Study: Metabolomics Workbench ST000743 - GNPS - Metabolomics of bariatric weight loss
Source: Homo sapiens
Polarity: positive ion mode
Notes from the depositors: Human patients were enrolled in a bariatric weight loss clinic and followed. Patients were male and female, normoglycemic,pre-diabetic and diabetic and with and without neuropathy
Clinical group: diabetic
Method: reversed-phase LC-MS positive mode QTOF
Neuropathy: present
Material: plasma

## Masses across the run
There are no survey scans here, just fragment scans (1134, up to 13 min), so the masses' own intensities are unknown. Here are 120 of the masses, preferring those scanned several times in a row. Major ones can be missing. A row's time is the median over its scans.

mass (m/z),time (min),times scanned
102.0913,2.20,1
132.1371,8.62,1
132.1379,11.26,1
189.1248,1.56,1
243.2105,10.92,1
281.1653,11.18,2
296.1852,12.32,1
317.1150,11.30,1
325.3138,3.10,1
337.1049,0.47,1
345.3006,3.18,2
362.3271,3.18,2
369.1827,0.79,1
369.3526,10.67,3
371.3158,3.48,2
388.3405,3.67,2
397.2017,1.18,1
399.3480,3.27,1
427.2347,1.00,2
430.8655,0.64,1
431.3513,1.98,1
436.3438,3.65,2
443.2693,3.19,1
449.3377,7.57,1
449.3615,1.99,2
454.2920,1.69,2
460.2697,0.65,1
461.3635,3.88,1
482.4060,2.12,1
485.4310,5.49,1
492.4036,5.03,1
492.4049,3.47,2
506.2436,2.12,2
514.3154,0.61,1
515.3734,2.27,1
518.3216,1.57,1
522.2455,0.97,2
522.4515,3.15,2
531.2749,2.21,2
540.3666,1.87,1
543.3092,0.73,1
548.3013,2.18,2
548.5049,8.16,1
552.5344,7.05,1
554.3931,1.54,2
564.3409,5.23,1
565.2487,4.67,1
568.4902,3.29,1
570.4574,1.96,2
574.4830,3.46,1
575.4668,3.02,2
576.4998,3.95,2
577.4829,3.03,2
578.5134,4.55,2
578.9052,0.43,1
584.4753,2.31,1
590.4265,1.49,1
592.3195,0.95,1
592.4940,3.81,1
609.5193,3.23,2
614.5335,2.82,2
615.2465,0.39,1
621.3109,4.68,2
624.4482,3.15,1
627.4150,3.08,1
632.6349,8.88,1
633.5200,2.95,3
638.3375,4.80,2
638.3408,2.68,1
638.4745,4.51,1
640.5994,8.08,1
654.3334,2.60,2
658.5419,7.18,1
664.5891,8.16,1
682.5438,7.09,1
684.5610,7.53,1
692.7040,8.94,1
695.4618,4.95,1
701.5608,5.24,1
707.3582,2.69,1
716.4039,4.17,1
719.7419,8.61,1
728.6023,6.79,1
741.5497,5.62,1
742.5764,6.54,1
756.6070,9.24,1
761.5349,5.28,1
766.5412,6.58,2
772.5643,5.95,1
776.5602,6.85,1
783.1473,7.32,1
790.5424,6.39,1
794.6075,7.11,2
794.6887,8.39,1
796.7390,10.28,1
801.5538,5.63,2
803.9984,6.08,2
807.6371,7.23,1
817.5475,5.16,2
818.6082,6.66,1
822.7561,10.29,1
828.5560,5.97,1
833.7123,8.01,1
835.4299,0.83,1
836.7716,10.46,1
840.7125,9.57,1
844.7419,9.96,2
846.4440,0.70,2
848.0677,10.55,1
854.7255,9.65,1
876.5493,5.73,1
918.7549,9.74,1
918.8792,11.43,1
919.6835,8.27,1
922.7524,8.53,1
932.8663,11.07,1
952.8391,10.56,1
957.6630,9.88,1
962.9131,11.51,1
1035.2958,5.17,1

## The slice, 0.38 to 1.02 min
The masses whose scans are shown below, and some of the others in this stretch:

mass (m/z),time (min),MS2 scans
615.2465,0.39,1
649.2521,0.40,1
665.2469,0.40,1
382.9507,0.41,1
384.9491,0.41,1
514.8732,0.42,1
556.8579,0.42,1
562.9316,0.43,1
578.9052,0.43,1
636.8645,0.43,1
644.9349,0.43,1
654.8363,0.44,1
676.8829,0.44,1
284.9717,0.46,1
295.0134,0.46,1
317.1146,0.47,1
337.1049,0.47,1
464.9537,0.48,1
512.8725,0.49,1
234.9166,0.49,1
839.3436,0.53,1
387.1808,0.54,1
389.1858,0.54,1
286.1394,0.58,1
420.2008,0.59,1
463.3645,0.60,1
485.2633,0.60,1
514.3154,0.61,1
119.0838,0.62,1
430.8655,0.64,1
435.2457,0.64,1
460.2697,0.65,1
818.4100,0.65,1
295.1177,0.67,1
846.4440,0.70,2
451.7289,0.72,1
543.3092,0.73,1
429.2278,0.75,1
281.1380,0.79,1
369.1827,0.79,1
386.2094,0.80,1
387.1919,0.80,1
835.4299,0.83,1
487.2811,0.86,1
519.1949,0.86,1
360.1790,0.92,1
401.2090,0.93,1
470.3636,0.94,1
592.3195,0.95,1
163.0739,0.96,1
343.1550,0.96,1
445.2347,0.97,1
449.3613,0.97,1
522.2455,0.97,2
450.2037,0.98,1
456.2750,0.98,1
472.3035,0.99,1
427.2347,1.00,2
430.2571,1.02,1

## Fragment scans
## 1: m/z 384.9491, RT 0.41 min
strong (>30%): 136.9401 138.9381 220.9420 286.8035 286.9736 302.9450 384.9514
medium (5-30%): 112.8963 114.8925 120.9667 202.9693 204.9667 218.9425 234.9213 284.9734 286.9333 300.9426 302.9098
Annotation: Likely inorganic or metal-containing ion. Estimated probability 0.80.

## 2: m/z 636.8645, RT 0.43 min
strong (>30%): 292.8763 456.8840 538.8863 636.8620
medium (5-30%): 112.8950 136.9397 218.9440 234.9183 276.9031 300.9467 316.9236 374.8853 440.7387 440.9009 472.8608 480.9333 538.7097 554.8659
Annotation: Likely inorganic or metal-containing ion. Estimated probability 0.80.

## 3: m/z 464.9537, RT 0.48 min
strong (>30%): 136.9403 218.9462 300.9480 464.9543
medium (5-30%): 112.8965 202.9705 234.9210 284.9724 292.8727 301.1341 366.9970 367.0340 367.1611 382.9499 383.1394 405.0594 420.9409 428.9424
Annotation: Likely inorganic or metal-containing ion. Estimated probability 0.80.

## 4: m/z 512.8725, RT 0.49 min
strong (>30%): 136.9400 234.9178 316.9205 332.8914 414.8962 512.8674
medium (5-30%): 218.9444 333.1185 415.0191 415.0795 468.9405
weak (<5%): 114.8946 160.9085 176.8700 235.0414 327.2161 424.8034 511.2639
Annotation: Likely inorganic or metal-containing ion. Estimated probability 0.80.

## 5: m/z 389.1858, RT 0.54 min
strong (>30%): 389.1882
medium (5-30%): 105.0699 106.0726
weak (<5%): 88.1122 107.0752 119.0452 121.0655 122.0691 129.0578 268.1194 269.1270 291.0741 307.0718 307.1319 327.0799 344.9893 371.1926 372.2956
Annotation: By mass alone: 121.0655 C8H9O+, 105.0699 C8H9+, 88.1122 C5H14N+. Formula: undetermined. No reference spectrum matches.

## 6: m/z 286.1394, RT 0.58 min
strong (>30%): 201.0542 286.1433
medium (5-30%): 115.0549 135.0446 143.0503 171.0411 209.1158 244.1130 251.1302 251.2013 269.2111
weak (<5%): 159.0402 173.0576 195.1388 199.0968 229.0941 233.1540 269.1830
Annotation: By mass alone: 115.0549 C9H7+. Candidate ion formulas, none certain: C12H20N3O5+ 0.18. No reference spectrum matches.

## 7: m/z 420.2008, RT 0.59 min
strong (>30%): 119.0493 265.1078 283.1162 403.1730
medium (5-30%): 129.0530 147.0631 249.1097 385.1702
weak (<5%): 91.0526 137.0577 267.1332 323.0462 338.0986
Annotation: Precursor loses NH3 to 403.1730. Candidate ion formulas, none certain: C17H30N3O9+ 0.16. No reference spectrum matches.

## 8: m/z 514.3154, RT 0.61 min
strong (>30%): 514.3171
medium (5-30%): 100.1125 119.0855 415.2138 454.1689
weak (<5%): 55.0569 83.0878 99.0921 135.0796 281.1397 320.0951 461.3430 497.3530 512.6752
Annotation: By mass alone: 119.0855 C9H11+, 100.1125 C6H14N+, 99.0921 C5H11N2+. Formula: undetermined. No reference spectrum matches.

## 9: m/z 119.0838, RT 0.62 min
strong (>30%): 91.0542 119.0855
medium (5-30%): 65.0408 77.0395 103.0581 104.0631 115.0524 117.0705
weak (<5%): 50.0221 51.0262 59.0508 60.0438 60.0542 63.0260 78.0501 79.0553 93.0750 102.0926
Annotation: By mass alone: 91.0542 C7H7+. Possible markers: 91.0542 (benzyl or tropylium). Formula: undetermined. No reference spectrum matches.

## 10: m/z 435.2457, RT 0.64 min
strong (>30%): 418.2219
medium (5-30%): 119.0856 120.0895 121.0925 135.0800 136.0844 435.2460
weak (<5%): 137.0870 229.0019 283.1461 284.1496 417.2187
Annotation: By mass alone: 119.0856 C9H11+. Candidate ion formulas, none certain: C19H39N4O3S2+ 0.14; C21H36N2NaO6+ 0.13. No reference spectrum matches.

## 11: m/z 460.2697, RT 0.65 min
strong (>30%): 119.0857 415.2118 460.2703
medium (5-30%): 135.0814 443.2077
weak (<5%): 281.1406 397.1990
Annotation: Ion formula probably C26H38NO6+. Estimated probability 0.59.
Peak formulas, by exact mass: 460.2703 C26H38NO6+ (precursor); 415.2118 C24H31O6+ loss of C2H7N; 281.1406 C18H19NO2+•; 135.0814 C9H11O+; 119.0857 C9H11+

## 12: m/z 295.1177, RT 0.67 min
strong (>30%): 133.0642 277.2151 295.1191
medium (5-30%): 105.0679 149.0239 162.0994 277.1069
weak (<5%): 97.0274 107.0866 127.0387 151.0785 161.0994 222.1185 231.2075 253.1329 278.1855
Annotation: Ion formula probably C15H19O6+. This scan alone may not settle the call. Estimated probability 0.72.
Peak formulas, by exact mass: 295.1191 C15H19O6+ (precursor); 277.1069 C15H17O5+ loss of H2O; 149.0239 C8H5O3+; 133.0642 C9H9O+; 127.0387 C6H7O3+

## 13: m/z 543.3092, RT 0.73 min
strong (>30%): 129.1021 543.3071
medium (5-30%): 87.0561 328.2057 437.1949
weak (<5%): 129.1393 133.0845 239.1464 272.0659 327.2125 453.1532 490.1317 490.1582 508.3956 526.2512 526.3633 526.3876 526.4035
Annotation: By mass alone: 129.1393 C7H17N2+, 87.0561 C3H7N2O+. Formula: undetermined. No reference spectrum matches.

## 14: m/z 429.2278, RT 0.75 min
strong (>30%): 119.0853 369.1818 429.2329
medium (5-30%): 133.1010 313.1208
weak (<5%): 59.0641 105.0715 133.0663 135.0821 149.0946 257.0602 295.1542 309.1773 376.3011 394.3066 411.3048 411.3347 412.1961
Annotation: By mass alone: 133.1010 C10H13+, 119.0853 C9H11+. Formula: undetermined. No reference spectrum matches.

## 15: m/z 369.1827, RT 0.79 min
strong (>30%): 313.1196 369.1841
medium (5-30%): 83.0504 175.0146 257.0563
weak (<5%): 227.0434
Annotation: Precursor loses C4H8 to 313.1196. Candidate ion formulas, none certain: C21H25N2O4+ 0.37. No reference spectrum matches.

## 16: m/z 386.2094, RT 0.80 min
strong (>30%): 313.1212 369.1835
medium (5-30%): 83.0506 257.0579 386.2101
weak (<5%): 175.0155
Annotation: Ion formula probably C19H33NO5P+. Estimated probability 0.57.
Peak formulas, by exact mass: 386.2101 C19H33NO5P+ (precursor); 369.1835 C19H30O5P+ loss of NH3; 313.1212 C15H22O5P+ loss of C4H11N; 257.0579 C11H14O5P+

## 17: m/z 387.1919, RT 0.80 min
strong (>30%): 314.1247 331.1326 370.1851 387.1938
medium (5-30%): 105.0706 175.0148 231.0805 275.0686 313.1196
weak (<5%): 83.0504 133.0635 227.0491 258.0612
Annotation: Ion formula probably C21H27N2O5+. This ion alone may not settle the call.

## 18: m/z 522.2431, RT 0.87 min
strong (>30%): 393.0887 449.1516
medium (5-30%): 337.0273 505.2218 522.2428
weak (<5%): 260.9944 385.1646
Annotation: Candidate ion formulas, none certain: C29H36N3O4S+ 0.09. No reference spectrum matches.

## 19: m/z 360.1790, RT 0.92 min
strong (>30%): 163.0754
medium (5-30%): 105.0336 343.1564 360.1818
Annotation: [M+NH4]+ of C20H22O5; a weak lead is Di(propylene glycol) dibenzoate, CC(COCC(C)OC(=O)c1ccccc1)OC(=O)c1ccccc1 or something close to it. Estimated probability 0.58.
Structure candidates for C20H22O5 [M+NH4]+, most likely first: Di(propylene glycol) dibenzoate, CC(COCC(C)OC(=O)c1ccccc1)OC(=O)c1ccccc1: 0.40; 3-(3-benzoyloxypropoxy)propyl benzoate, O=C(OCCCOCCCOC(=O)c1ccccc1)c1ccccc1: 0.08; 2-(2-benzoyloxypropoxy)propyl benzoate, CC(COC(=O)c1ccccc1)OCC(C)OC(=O)c1ccccc1: 0.04; 2-(1-benzoyloxypropan-2-yloxy)propyl benzoate, CC(COC(=O)c1ccccc1)OC(C)COC(=O)c1ccccc1: 0.03; not listed: 0.45
Peak formulas, by exact mass: 360.1818 C20H26NO5+ (precursor); 163.0754 C10H11O2+; 105.0336 C7H5O+

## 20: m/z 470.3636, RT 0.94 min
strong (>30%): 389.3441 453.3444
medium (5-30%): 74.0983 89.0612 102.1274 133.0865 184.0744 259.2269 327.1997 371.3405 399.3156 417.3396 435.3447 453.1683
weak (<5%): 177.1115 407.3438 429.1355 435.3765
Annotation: By mass alone: 133.0865 C6H13O3+, 102.1274 C6H16N+. Formula: undetermined. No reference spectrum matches.

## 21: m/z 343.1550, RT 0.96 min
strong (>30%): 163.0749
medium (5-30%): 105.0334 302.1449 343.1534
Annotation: Elutes with scan 19, and together they fit one molecule, C20H22O5, as [M+NH4]+ there and [M+H]+ here. [M+H]+ of C20H22O5; best candidate, uncertain: Di(propylene glycol) dibenzoate, CC(COCC(C)OC(=O)c1ccccc1)OC(=O)c1ccccc1. Estimated probability 0.69.
Structure candidates for C20H22O5 [M+H]+, most likely first: Di(propylene glycol) dibenzoate, CC(COCC(C)OC(=O)c1ccccc1)OC(=O)c1ccccc1: 0.69; 2-(2-benzoyloxypropoxy)propyl benzoate, CC(COC(=O)c1ccccc1)OCC(C)OC(=O)c1ccccc1: 0.09; 3-(3-benzoyloxypropoxy)propyl benzoate, O=C(OCCCOCCCOC(=O)c1ccccc1)c1ccccc1: 0.08; 2-(1-benzoyloxypropan-2-yloxy)propyl benzoate, CC(COC(=O)c1ccccc1)OC(C)COC(=O)c1ccccc1: 0.08; not listed: 0.06
Peak formulas, by exact mass: 343.1534 C20H23O5+ (precursor); 163.0749 C10H11O2+; 105.0334 C7H5O+

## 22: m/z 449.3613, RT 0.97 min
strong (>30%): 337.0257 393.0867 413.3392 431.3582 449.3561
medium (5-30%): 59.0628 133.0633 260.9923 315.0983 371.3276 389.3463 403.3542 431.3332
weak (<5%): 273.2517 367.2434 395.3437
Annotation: Precursor loses 2 H2O to 413.3392, CH2O2 to 403.3542. Formula: undetermined. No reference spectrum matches.

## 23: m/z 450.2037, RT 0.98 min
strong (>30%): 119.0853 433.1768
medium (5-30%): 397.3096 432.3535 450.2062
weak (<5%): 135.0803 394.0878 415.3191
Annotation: Precursor loses NH3 to 433.1768. Candidate ion formulas, none certain: C25H28N3O5+ 0.71; C22H32N3O5S+ 0.10; C23H33NO6P+ 0.08. Assuming C25H28N3O5+: peaks explained: 433.1768 C25H25N2O5+, 135.0803 C9H11O+, 119.0853 C9H11+. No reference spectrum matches.

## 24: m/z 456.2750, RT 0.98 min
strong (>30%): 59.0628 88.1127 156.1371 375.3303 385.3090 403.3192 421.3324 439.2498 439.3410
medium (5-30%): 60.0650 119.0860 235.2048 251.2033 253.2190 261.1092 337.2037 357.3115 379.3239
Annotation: By mass alone: 119.0860 C9H11+, 88.1127 C5H14N+. Formula: undetermined. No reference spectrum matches.

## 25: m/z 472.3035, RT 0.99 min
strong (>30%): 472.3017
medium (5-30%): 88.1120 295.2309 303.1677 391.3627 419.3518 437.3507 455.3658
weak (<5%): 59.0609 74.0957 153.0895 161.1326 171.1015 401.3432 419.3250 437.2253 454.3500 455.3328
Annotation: By mass alone: 161.1326 C12H17+, 88.1120 C5H14N+, 74.0957 C4H12N+, 59.0609 C2H7N2+. Formula: undetermined. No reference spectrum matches.

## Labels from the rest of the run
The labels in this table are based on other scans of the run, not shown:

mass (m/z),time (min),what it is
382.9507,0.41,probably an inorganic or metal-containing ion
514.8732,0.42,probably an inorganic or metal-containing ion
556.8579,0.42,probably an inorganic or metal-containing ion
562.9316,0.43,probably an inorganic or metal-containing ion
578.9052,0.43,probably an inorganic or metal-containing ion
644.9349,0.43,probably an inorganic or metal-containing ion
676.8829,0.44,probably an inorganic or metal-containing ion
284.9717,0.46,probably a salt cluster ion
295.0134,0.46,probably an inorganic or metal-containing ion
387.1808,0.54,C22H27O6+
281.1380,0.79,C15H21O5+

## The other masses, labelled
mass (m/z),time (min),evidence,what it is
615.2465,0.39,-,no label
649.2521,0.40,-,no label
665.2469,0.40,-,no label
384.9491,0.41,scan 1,probably an inorganic or metal-containing ion
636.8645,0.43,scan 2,probably an inorganic or metal-containing ion
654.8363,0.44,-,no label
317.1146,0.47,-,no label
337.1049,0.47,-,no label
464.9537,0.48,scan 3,probably an inorganic or metal-containing ion
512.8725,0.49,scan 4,probably an inorganic or metal-containing ion
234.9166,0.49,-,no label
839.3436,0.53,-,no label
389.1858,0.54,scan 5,no label
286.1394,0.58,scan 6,no label
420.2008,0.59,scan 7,no label
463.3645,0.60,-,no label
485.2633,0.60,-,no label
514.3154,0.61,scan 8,no label
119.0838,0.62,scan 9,no label
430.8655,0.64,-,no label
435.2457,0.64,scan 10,no label
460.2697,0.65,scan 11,tentatively C26H38NO6+
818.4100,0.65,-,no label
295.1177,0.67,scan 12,tentatively C15H19O6+
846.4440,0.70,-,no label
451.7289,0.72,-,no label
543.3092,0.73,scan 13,no label
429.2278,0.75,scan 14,no label
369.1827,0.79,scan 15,no label
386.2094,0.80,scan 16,tentatively C19H33NO5P+
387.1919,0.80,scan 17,tentatively C21H27N2O5+
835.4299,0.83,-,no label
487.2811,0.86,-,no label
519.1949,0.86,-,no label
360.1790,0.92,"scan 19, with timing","probably [M+NH4]+ of the molecule that gives 343.1550 (tentatively Di(propylene glycol) dibenzoate), usually a lab contaminant"
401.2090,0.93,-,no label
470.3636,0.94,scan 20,no label
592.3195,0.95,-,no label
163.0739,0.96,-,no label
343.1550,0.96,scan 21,"tentatively Di(propylene glycol) dibenzoate, C20H22O5 [M+H]+, usually a lab contaminant"
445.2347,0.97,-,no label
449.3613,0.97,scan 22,no label
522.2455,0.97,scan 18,no label
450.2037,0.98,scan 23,no label
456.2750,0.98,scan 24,no label
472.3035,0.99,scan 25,no label
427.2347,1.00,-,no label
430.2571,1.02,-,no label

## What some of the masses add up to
- At 0.96 min, 2 masses probably come from one molecule, tentatively Di(propylene glycol) dibenzoate (C20H22O5), usually a lab contaminant: 343.1550 [M+H]+ and 360.1790 [M+NH4]+.